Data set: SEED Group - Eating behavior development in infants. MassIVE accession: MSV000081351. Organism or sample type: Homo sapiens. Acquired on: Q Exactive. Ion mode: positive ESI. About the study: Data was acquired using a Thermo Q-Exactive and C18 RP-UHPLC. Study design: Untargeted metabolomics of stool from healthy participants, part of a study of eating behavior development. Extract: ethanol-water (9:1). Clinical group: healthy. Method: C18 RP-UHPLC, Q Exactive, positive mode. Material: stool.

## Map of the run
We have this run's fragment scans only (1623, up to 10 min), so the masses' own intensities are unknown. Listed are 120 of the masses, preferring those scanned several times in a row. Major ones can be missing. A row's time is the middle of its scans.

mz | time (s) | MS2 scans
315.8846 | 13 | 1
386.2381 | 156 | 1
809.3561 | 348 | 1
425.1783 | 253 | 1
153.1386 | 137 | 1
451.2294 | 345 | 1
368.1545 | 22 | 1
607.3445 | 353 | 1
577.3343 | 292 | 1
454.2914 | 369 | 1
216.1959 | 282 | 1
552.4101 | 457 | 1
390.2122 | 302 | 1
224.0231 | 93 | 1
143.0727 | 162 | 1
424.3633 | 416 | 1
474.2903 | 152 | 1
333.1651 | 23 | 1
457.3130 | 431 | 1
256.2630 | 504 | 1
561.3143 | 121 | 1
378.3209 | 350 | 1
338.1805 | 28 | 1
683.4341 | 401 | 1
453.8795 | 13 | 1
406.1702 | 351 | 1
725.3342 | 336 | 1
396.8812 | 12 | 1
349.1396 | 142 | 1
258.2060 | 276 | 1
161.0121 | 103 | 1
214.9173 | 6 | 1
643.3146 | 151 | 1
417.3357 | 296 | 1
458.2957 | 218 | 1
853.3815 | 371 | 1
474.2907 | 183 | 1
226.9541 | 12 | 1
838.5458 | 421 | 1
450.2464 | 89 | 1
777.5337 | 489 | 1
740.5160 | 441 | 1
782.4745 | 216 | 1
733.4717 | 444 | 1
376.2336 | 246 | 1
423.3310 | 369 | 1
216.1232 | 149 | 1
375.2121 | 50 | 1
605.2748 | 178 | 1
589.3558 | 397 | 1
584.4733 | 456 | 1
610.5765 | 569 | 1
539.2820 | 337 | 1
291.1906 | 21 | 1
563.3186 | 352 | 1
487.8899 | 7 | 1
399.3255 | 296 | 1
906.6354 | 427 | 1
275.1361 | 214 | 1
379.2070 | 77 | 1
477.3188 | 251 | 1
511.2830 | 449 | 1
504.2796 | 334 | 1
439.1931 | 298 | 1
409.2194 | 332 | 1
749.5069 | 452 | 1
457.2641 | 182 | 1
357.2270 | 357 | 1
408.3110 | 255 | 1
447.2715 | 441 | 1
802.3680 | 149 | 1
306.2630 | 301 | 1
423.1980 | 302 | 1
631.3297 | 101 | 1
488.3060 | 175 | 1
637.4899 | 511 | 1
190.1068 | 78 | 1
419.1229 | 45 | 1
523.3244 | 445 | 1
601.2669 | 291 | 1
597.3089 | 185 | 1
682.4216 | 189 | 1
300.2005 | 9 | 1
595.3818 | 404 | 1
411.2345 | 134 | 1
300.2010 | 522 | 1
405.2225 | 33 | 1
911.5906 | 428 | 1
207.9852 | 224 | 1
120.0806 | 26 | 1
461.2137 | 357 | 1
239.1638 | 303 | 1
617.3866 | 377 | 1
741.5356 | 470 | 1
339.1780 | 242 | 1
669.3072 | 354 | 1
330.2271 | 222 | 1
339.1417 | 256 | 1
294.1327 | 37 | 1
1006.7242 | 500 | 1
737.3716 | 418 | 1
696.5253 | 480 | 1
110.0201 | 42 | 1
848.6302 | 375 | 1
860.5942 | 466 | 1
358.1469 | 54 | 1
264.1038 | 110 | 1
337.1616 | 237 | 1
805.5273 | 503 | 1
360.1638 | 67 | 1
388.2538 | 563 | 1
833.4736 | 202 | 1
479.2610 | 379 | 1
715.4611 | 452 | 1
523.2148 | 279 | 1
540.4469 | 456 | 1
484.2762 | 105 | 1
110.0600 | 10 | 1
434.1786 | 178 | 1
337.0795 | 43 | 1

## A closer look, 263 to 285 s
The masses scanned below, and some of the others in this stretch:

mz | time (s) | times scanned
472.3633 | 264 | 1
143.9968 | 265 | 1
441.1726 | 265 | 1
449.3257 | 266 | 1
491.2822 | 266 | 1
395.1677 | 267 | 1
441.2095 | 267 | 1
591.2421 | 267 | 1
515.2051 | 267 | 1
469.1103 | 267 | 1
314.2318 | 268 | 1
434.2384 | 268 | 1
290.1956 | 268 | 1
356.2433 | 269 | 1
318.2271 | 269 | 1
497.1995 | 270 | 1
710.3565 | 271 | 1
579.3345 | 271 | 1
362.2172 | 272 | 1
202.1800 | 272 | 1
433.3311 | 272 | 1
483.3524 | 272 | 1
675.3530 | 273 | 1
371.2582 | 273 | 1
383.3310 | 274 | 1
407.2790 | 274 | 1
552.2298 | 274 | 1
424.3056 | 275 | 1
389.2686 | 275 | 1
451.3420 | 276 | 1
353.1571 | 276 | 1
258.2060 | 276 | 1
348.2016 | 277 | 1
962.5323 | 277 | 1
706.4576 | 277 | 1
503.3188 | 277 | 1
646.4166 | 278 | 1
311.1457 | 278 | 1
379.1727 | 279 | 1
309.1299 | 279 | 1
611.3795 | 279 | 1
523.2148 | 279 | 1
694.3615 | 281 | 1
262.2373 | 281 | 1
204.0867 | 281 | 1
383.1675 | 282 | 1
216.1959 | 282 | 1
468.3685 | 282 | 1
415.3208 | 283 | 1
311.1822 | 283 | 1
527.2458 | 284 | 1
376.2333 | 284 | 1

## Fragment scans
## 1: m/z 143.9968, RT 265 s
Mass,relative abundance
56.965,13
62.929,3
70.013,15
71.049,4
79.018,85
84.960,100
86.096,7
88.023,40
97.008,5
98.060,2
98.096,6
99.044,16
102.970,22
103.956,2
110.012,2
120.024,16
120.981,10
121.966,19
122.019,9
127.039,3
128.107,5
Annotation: Likely inorganic or metal-containing ion. This scan alone may not settle the call.

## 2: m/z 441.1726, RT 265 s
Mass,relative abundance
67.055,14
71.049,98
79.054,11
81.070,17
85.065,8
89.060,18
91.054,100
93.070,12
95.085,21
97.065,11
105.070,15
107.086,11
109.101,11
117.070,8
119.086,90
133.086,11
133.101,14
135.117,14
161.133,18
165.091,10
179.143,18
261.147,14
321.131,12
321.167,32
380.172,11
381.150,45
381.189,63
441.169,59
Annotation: Tentative formulas, best first: C19H30NaO10+, score 0.42; C25H29O5S+, score 0.19. Small ions: 165.091 C10H13O2+, 161.133 C12H17+, 135.117 C10H15+, 119.086 C9H11+, 117.070 C9H9+, 109.101 C8H13+, 107.086 C8H11+, 105.070 C8H9+, 97.065 C6H9O+, 95.085 C7H11+, 93.070 C7H9+, 91.054 C7H7+, 89.060 C4H9O2+, 85.065 C5H9O+, 81.070 C6H9+, 79.054 C6H7+, 71.049 C4H7O+, 67.055 C5H7+.

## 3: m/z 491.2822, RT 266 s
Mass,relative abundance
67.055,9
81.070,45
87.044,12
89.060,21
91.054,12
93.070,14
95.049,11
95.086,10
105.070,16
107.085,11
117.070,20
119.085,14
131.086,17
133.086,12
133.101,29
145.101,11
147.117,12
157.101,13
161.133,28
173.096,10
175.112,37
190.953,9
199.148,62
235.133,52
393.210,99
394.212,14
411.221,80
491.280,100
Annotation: Likely formula C22H44O10 ([M+Na]+, ion C22H44NaO10+). This ion alone may not settle the call.
Fragment ions:
67.055 = C5H7+
81.070 = C6H9+
87.044 = C4H7O2+
89.060 = C4H9O2+
91.054 = C7H7+
93.070 = C7H9+
95.049 = C6H7O+
95.086 = C7H11+
105.070 = C8H9+
107.085 = C8H11+
117.070 = C9H9+
119.085 = C9H11+
131.086 = C10H11+
145.101 = C11H13+
147.117 = C11H15+
157.101 = C12H13+
161.133 = C12H17+
173.096 = C12H13O+
175.112 = C12H15O+
199.148 = C15H19+
235.133 = C14H19O3+
393.210 = C16H34NaO9+ (C6H10O lost)
411.221 = C18H35O10+ (C4H9Na lost)
491.280 = C22H44NaO10+ precursor

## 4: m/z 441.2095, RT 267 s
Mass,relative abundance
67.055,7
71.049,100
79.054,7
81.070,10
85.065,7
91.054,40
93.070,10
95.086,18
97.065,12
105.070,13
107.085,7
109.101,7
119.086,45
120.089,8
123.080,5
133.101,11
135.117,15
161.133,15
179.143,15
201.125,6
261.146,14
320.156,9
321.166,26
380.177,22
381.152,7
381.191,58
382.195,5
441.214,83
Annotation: Neutral losses: C6H12O6 to 261.146. Small ions: 161.133 C12H17+, 135.117 C10H15+, 123.080 C8H11O+, 119.086 C9H11+, 109.101 C8H13+, 107.085 C8H11+, 105.070 C8H9+, 97.065 C6H9O+, 95.086 C7H11+, 93.070 C7H9+, 91.054 C7H7+, 85.065 C5H9O+, 81.070 C6H9+, 79.054 C6H7+, 71.049 C4H7O+, 67.055 C5H7+.

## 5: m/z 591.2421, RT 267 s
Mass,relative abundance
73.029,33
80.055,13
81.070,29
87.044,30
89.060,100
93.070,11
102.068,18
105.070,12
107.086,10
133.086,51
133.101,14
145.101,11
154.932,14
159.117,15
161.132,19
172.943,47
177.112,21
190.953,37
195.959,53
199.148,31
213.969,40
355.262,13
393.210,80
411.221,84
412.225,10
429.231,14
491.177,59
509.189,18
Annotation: Small ions: 161.132 C12H17+, 159.117 C12H15+, 145.101 C11H13+, 107.086 C8H11+, 105.070 C8H9+, 93.070 C7H9+, 89.060 C4H9O2+, 87.044 C4H7O2+, 81.070 C6H9+, 73.029 C3H5O2+.

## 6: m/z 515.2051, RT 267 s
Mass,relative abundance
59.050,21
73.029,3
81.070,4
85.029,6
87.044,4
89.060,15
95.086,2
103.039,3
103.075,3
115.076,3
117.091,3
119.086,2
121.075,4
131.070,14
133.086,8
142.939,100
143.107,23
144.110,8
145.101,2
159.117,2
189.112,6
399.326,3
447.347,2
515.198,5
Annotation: Small ions: 143.107 C8H15O2+, 131.070 C6H11O3+, 89.060 C4H9O2+, 85.029 C4H5O2+, 59.050 C3H7O+.

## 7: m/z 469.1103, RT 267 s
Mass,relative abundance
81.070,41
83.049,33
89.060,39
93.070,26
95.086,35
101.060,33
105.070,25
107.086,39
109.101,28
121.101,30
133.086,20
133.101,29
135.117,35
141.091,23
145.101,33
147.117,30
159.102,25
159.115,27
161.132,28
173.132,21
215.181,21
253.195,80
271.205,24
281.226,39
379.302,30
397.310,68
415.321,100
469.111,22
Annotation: Small ions: 173.132 C13H17+, 161.132 C12H17+, 159.102 C8H15O3+, 147.117 C11H15+, 145.101 C11H13+, 141.091 C8H13O2+, 135.117 C10H15+, 121.101 C9H13+, 109.101 C8H13+, 107.086 C8H11+, 105.070 C8H9+, 101.060 C5H9O2+, 95.086 C7H11+, 93.070 C7H9+, 89.060 C4H9O2+, 83.049 C5H7O+, 81.070 C6H9+.

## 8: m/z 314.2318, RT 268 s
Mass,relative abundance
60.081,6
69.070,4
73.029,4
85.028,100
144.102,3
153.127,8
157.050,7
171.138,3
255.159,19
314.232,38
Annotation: CAR 10:1, C17H32NO4, [M]+ (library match).
Fragment ions:
60.081 = C3H10N+
85.028 = C4H5O2+
153.127 = C10H17O+
255.159 = C14H23O4+ (C3H9N lost)
314.232 = C17H32NO4+ precursor

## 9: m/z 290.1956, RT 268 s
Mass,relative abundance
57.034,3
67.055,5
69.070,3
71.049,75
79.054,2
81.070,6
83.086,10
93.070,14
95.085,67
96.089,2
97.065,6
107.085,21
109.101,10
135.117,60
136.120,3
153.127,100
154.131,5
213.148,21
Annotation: Likely formula C14H24O5 ([M+NH4]+, ion C14H28NO5+).
Fragment ions:
67.055 = C5H7+
71.049 = C4H7O+
81.070 = C6H9+
83.086 = C6H11+
93.070 = C7H9+
95.085 = C7H11+
97.065 = C6H9O+
107.085 = C8H11+
109.101 = C8H13+
135.117 = C10H15+
153.127 = C10H17O+
213.148 = C12H21O3+ (C2H7NO2 lost)

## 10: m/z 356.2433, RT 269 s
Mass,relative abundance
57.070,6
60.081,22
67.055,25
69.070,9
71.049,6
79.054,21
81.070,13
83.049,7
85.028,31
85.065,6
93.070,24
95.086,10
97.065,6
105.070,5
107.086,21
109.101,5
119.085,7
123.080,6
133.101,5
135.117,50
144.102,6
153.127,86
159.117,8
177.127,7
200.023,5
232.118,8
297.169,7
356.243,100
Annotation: The ion is C19H34NO5+.
Fragment ions:
57.070 = C4H9+
60.081 = C3H10N+
67.055 = C5H7+
69.070 = C5H9+
71.049 = C4H7O+
79.054 = C6H7+
81.070 = C6H9+
83.049 = C5H7O+
85.028 = C4H5O2+
85.065 = C5H9O+
93.070 = C7H9+
95.086 = C7H11+
97.065 = C6H9O+
105.070 = C8H9+
107.086 = C8H11+
109.101 = C8H13+
119.085 = C9H11+
123.080 = C8H11O+
135.117 = C10H15+
144.102 = C7H14NO2+
153.127 = C10H17O+
159.117 = C12H15+
177.127 = C12H17O+
232.118 = C10H18NO5+
297.169 = C16H25O5+ (C3H9N lost)
356.243 = C19H34NO5+ precursor

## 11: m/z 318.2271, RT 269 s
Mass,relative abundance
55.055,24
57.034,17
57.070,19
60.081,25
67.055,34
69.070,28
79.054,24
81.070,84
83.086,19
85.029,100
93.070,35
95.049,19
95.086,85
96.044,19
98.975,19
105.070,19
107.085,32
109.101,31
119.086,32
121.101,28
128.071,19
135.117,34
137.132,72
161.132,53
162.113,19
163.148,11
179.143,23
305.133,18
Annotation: Fragments are those of a acylcarnitine. Mass fits CAR 9:0;O, C16H31NO5, as [M+H]+. Only the carbons, unsaturation and extra oxygens of the chain are known.
Fragment ions:
55.055 = C4H7+
57.034 = C3H5O+
57.070 = C4H9+
60.081 = C3H10N+
67.055 = C5H7+
69.070 = C5H9+
79.054 = C6H7+
81.070 = C6H9+
83.086 = C6H11+
85.029 = C4H5O2+
93.070 = C7H9+
95.049 = C6H7O+
95.086 = C7H11+
96.044 = C5H6NO+
105.070 = C8H9+
107.085 = C8H11+
109.101 = C8H13+
119.086 = C9H11+
121.101 = C9H13+
128.071 = C6H10NO2+
135.117 = C10H15+
137.132 = C10H17+
161.132 = C12H17+
162.113 = C7H16NO3+
163.148 = C12H19+

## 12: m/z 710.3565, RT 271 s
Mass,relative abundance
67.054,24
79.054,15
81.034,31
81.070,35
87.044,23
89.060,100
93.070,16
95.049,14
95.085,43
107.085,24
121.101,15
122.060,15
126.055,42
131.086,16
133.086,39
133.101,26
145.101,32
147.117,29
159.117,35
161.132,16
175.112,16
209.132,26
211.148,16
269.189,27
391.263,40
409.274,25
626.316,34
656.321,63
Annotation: Small ions: 161.132 C12H17+, 159.117 C12H15+, 147.117 C11H15+, 145.101 C11H13+, 131.086 C10H11+, 126.055 C6H8NO2+, 122.060 C7H8NO+, 121.101 C9H13+, 107.085 C8H11+, 95.085 C7H11+, 95.049 C6H7O+, 93.070 C7H9+, 89.060 C4H9O2+, 87.044 C4H7O2+, 81.070 C6H9+, 81.034 C5H5O+, 79.054 C6H7+, 67.054 C5H7+.

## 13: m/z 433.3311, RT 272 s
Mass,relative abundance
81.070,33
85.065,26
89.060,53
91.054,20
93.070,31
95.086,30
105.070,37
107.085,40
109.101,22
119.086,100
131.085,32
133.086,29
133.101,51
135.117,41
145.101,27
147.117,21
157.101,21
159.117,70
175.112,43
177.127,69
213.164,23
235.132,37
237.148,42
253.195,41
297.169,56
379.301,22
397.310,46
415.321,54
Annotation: The ion is C27H45O4+.
Fragment ions:
81.070 = C6H9+
85.065 = C5H9O+
91.054 = C7H7+
93.070 = C7H9+
95.086 = C7H11+
105.070 = C8H9+
107.085 = C8H11+
109.101 = C8H13+
119.086 = C9H11+
131.085 = C10H11+
135.117 = C10H15+
145.101 = C11H13+
147.117 = C11H15+
157.101 = C12H13+
159.117 = C12H15+
175.112 = C12H15O+
177.127 = C12H17O+
213.164 = C16H21+
235.132 = C14H19O3+
237.148 = C14H21O3+
379.301 = C27H39O+ (3 H2O lost)
397.310 = C27H41O2+ (2 H2O lost)
415.321 = C27H43O3+ (H2O lost)

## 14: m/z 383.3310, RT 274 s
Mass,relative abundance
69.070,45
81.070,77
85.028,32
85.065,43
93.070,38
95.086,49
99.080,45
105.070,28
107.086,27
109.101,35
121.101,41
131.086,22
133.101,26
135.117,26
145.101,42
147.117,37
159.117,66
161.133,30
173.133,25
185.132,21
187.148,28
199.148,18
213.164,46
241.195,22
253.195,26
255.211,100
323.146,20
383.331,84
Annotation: The ion is C27H43O+.
Fragment ions:
69.070 = C5H9+
81.070 = C6H9+
85.065 = C5H9O+
93.070 = C7H9+
95.086 = C7H11+
99.080 = C6H11O+
105.070 = C8H9+
107.086 = C8H11+
109.101 = C8H13+
121.101 = C9H13+
131.086 = C10H11+
135.117 = C10H15+
145.101 = C11H13+
147.117 = C11H15+
159.117 = C12H15+
161.133 = C12H17+
173.133 = C13H17+
185.132 = C14H17+
187.148 = C14H19+
199.148 = C15H19+
213.164 = C16H21+
241.195 = C18H25+
253.195 = C19H25+
255.211 = C19H27+
383.331 = C27H43O+ precursor

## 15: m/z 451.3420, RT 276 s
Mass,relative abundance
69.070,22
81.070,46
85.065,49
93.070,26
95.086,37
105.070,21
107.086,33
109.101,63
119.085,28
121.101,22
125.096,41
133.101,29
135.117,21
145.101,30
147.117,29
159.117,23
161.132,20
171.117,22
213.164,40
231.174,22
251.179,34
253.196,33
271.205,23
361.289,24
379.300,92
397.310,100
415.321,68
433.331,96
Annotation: Likely formula C27H46O5 ([M+H]+, ion C27H47O5+).
Fragment ions:
69.070 = C5H9+
81.070 = C6H9+
85.065 = C5H9O+
93.070 = C7H9+
95.086 = C7H11+
105.070 = C8H9+
107.086 = C8H11+
109.101 = C8H13+
119.085 = C9H11+
121.101 = C9H13+
125.096 = C8H13O+
135.117 = C10H15+
145.101 = C11H13+
147.117 = C11H15+
159.117 = C12H15+
161.132 = C12H17+
171.117 = C13H15+
213.164 = C16H21+
231.174 = C16H23O+
361.289 = C27H37+
379.300 = C27H39O+
397.310 = C27H41O2+ (3 H2O lost)
415.321 = C27H43O3+ (2 H2O lost)
433.331 = C27H45O4+ (H2O lost)

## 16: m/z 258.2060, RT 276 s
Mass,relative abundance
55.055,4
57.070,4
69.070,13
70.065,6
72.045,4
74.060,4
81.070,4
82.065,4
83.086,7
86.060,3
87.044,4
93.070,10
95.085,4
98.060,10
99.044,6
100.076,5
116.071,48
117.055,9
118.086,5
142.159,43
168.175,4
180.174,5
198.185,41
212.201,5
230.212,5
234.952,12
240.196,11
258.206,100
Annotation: The ion is C14H28NO3+.
Fragment ions:
55.055 = C4H7+
57.070 = C4H9+
69.070 = C5H9+
70.065 = C4H8N+
72.045 = C3H6NO+
74.060 = C3H8NO+
81.070 = C6H9+
82.065 = C5H8N+
83.086 = C6H11+
86.060 = C4H8NO+
87.044 = C4H7O2+
93.070 = C7H9+
95.085 = C7H11+
98.060 = C5H8NO+
99.044 = C5H7O2+
100.076 = C5H10NO+
116.071 = C5H10NO2+
117.055 = C5H9O3+
118.086 = C5H12NO2+
142.159 = C9H20N+
168.175 = C11H22N+ (C3H6O3 lost)
180.174 = C12H22N+ (C2H6O3 lost)
198.185 = C12H24NO+ (C2H4O2 lost)
212.201 = C13H26NO+ (CH2O2 lost)
230.212 = C13H28NO2+ (CO lost)
240.196 = C14H26NO2+ (H2O lost)
258.206 = C14H28NO3+ precursor

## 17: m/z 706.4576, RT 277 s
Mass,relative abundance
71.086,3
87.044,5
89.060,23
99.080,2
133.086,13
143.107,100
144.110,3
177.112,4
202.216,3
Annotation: Likely formula C32H64O15 ([M+NH4]+, ion C32H68NO15+).
Fragment ions:
87.044 = C4H7O2+
89.060 = C4H9O2+
143.107 = C8H15O2+
Chance of each structure for C32H64O15 [M+NH4]+:
CCCCCC(=O)OCCOCCOCCOCCOCCOCCOCCOCCOCCOCCOCCOCCOCCO (in silico), p=0.18
something else, p=0.82

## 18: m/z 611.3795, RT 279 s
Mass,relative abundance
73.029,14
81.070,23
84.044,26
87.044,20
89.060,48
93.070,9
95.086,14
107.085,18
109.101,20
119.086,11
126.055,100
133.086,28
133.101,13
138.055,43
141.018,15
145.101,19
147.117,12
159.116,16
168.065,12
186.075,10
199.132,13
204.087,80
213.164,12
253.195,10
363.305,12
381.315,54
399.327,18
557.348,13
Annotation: The ion is C33H55O10+. This scan alone may not settle the call.
Fragment ions:
73.029 = C3H5O2+
81.070 = C6H9+
87.044 = C4H7O2+
89.060 = C4H9O2+
93.070 = C7H9+
95.086 = C7H11+
107.085 = C8H11+
109.101 = C8H13+
119.086 = C9H11+
141.018 = C6H5O4+
145.101 = C11H13+
147.117 = C11H15+
159.116 = C12H15+
199.132 = C11H19O3+
213.164 = C16H21+
253.195 = C19H25+
381.315 = C27H41O+
399.327 = C27H43O2+
557.348 = C33H49O7+ (3 H2O lost)

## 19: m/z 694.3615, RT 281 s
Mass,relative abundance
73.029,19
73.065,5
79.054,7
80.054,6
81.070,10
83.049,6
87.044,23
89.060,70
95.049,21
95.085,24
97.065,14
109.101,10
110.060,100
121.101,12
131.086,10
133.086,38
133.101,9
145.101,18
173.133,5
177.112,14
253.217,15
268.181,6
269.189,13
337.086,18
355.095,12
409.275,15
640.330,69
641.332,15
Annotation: Neutral losses: 3 H2O to 640.330. Small ions: 173.133 C13H17+, 145.101 C11H13+, 131.086 C10H11+, 121.101 C9H13+, 110.060 C6H8NO+, 109.101 C8H13+, 97.065 C6H9O+, 95.085 C7H11+, 95.049 C6H7O+, 89.060 C4H9O2+, 87.044 C4H7O2+, 83.049 C5H7O+, 81.070 C6H9+, 79.054 C6H7+, 73.065 C4H9O+, 73.029 C3H5O2+.

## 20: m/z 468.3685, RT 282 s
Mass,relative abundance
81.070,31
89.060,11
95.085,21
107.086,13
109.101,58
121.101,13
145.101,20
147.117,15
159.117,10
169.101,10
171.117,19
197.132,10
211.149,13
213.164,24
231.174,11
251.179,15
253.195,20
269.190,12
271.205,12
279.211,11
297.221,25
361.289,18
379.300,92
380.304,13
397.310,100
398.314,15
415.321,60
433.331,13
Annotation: Likely formula C27H46O5 ([M+NH4]+, ion C27H50NO5+).
Fragment ions:
81.070 = C6H9+
95.085 = C7H11+
107.086 = C8H11+
109.101 = C8H13+
121.101 = C9H13+
145.101 = C11H13+
147.117 = C11H15+
159.117 = C12H15+
169.101 = C13H13+
171.117 = C13H15+
197.132 = C15H17+
211.149 = C16H19+
213.164 = C16H21+
231.174 = C16H23O+
251.179 = C19H23+
253.195 = C19H25+
379.300 = C27H39O+
397.310 = C27H41O2+
415.321 = C27H43O3+ (2 H2O + NH3 lost)
433.331 = C27H45O4+ (H2O + NH3 lost)

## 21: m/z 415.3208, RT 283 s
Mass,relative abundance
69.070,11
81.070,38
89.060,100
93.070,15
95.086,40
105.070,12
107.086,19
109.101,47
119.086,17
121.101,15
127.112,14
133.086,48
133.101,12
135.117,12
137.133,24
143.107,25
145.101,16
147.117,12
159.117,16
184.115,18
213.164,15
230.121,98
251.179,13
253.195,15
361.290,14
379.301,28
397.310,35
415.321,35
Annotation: Comes out with scan 20, and the two masses fit one molecule, C27H46O5, as [M+NH4]+ there and [M+H-2H2O]+ here. That would make the ion C27H43O3+.
Fragment ions:
69.070 = C5H9+
81.070 = C6H9+
93.070 = C7H9+
95.086 = C7H11+
105.070 = C8H9+
107.086 = C8H11+
109.101 = C8H13+
119.086 = C9H11+
121.101 = C9H13+
127.112 = C8H15O+
135.117 = C10H15+
137.133 = C10H17+
143.107 = C8H15O2+
145.101 = C11H13+
147.117 = C11H15+
159.117 = C12H15+
213.164 = C16H21+
253.195 = C19H25+
361.290 = C27H37+ (3 H2O lost)
397.310 = C27H41O2+ (H2O lost)
415.321 = C27H43O3+ precursor

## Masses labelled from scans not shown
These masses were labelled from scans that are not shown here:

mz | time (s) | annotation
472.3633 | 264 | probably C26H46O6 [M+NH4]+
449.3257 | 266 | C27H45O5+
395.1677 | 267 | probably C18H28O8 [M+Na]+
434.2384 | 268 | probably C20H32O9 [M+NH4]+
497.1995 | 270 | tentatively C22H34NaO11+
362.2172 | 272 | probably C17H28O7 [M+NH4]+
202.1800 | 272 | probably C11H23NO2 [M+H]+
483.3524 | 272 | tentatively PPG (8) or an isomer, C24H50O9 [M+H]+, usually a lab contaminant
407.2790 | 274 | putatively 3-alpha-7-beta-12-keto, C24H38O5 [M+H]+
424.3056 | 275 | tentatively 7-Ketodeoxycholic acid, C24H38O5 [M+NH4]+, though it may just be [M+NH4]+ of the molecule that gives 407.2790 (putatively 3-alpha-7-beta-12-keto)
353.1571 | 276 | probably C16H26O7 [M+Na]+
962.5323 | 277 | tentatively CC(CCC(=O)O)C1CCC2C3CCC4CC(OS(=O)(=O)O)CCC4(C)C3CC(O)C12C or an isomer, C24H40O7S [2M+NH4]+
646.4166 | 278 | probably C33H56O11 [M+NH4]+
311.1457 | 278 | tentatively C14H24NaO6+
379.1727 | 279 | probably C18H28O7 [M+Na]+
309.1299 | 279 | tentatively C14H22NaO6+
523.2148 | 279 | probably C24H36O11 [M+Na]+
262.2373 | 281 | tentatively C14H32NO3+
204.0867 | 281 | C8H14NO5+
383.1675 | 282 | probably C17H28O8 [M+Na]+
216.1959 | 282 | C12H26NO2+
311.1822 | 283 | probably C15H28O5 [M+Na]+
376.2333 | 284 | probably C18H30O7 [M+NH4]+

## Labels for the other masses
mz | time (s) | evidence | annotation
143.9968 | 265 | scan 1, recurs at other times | probably an inorganic or metal-containing ion (perhaps background, or a peak's tail)
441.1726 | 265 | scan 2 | unknown
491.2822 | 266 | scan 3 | probably C22H44O10 [M+Na]+
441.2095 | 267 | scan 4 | unknown
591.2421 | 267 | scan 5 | unknown
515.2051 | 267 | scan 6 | unknown
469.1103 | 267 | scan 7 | unknown
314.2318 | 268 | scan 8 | putatively CAR 10:1, C17H32NO4 [M]+
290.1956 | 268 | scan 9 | probably C14H24O5 [M+NH4]+
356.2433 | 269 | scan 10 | C19H34NO5+
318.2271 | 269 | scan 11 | CAR 9:0;O, C16H31NO5 [M+H]+
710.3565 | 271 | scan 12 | unknown
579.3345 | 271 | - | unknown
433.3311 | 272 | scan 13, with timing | probably [M+H-H2O]+ of the molecule that gives 451.3420 (C27H46O5)
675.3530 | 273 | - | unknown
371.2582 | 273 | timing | probably [M+H-2H2O]+ of the molecule that gives 407.2790 (putatively 3-alpha-7-beta-12-keto)
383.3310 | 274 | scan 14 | C27H43O+
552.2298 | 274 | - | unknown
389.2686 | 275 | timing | probably [M+H-H2O]+ of the molecule that gives 407.2790 (putatively 3-alpha-7-beta-12-keto)
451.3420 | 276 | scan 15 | probably C27H46O5 [M+H]+
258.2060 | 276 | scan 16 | C14H28NO3+
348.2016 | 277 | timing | probably [M+NH4]+ of the molecule that gives 353.1571 (C16H26O7)
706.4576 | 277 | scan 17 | probably C32H64O15 [M+NH4]+
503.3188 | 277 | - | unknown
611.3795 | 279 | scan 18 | probably C33H55O10+
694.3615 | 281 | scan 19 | unknown
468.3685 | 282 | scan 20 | probably C27H46O5 [M+NH4]+
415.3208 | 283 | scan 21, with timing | probably [M+H-2H2O]+ of the molecule that gives 468.3685 (C27H46O5)
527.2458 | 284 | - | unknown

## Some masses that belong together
- At 274 s, 3 masses probably come from one molecule, putatively 3-alpha-7-beta-12-keto (C24H38O5): 407.2790 [M+H]+, 389.2686 [M+H-H2O]+ and 371.2582 [M+H-2H2O]+.
- At 276 s, 2 masses probably come from one molecule, C27H46O5: 451.3420 [M+H]+ and 433.3311 [M+H-H2O]+.
- At 276 s, 2 masses probably come from one molecule, C16H26O7: 353.1571 [M+Na]+ and 348.2016 [M+NH4]+.
- At 282 s, 2 masses probably come from one molecule, C27H46O5: 468.3685 [M+NH4]+ and 415.3208 [M+H-2H2O]+.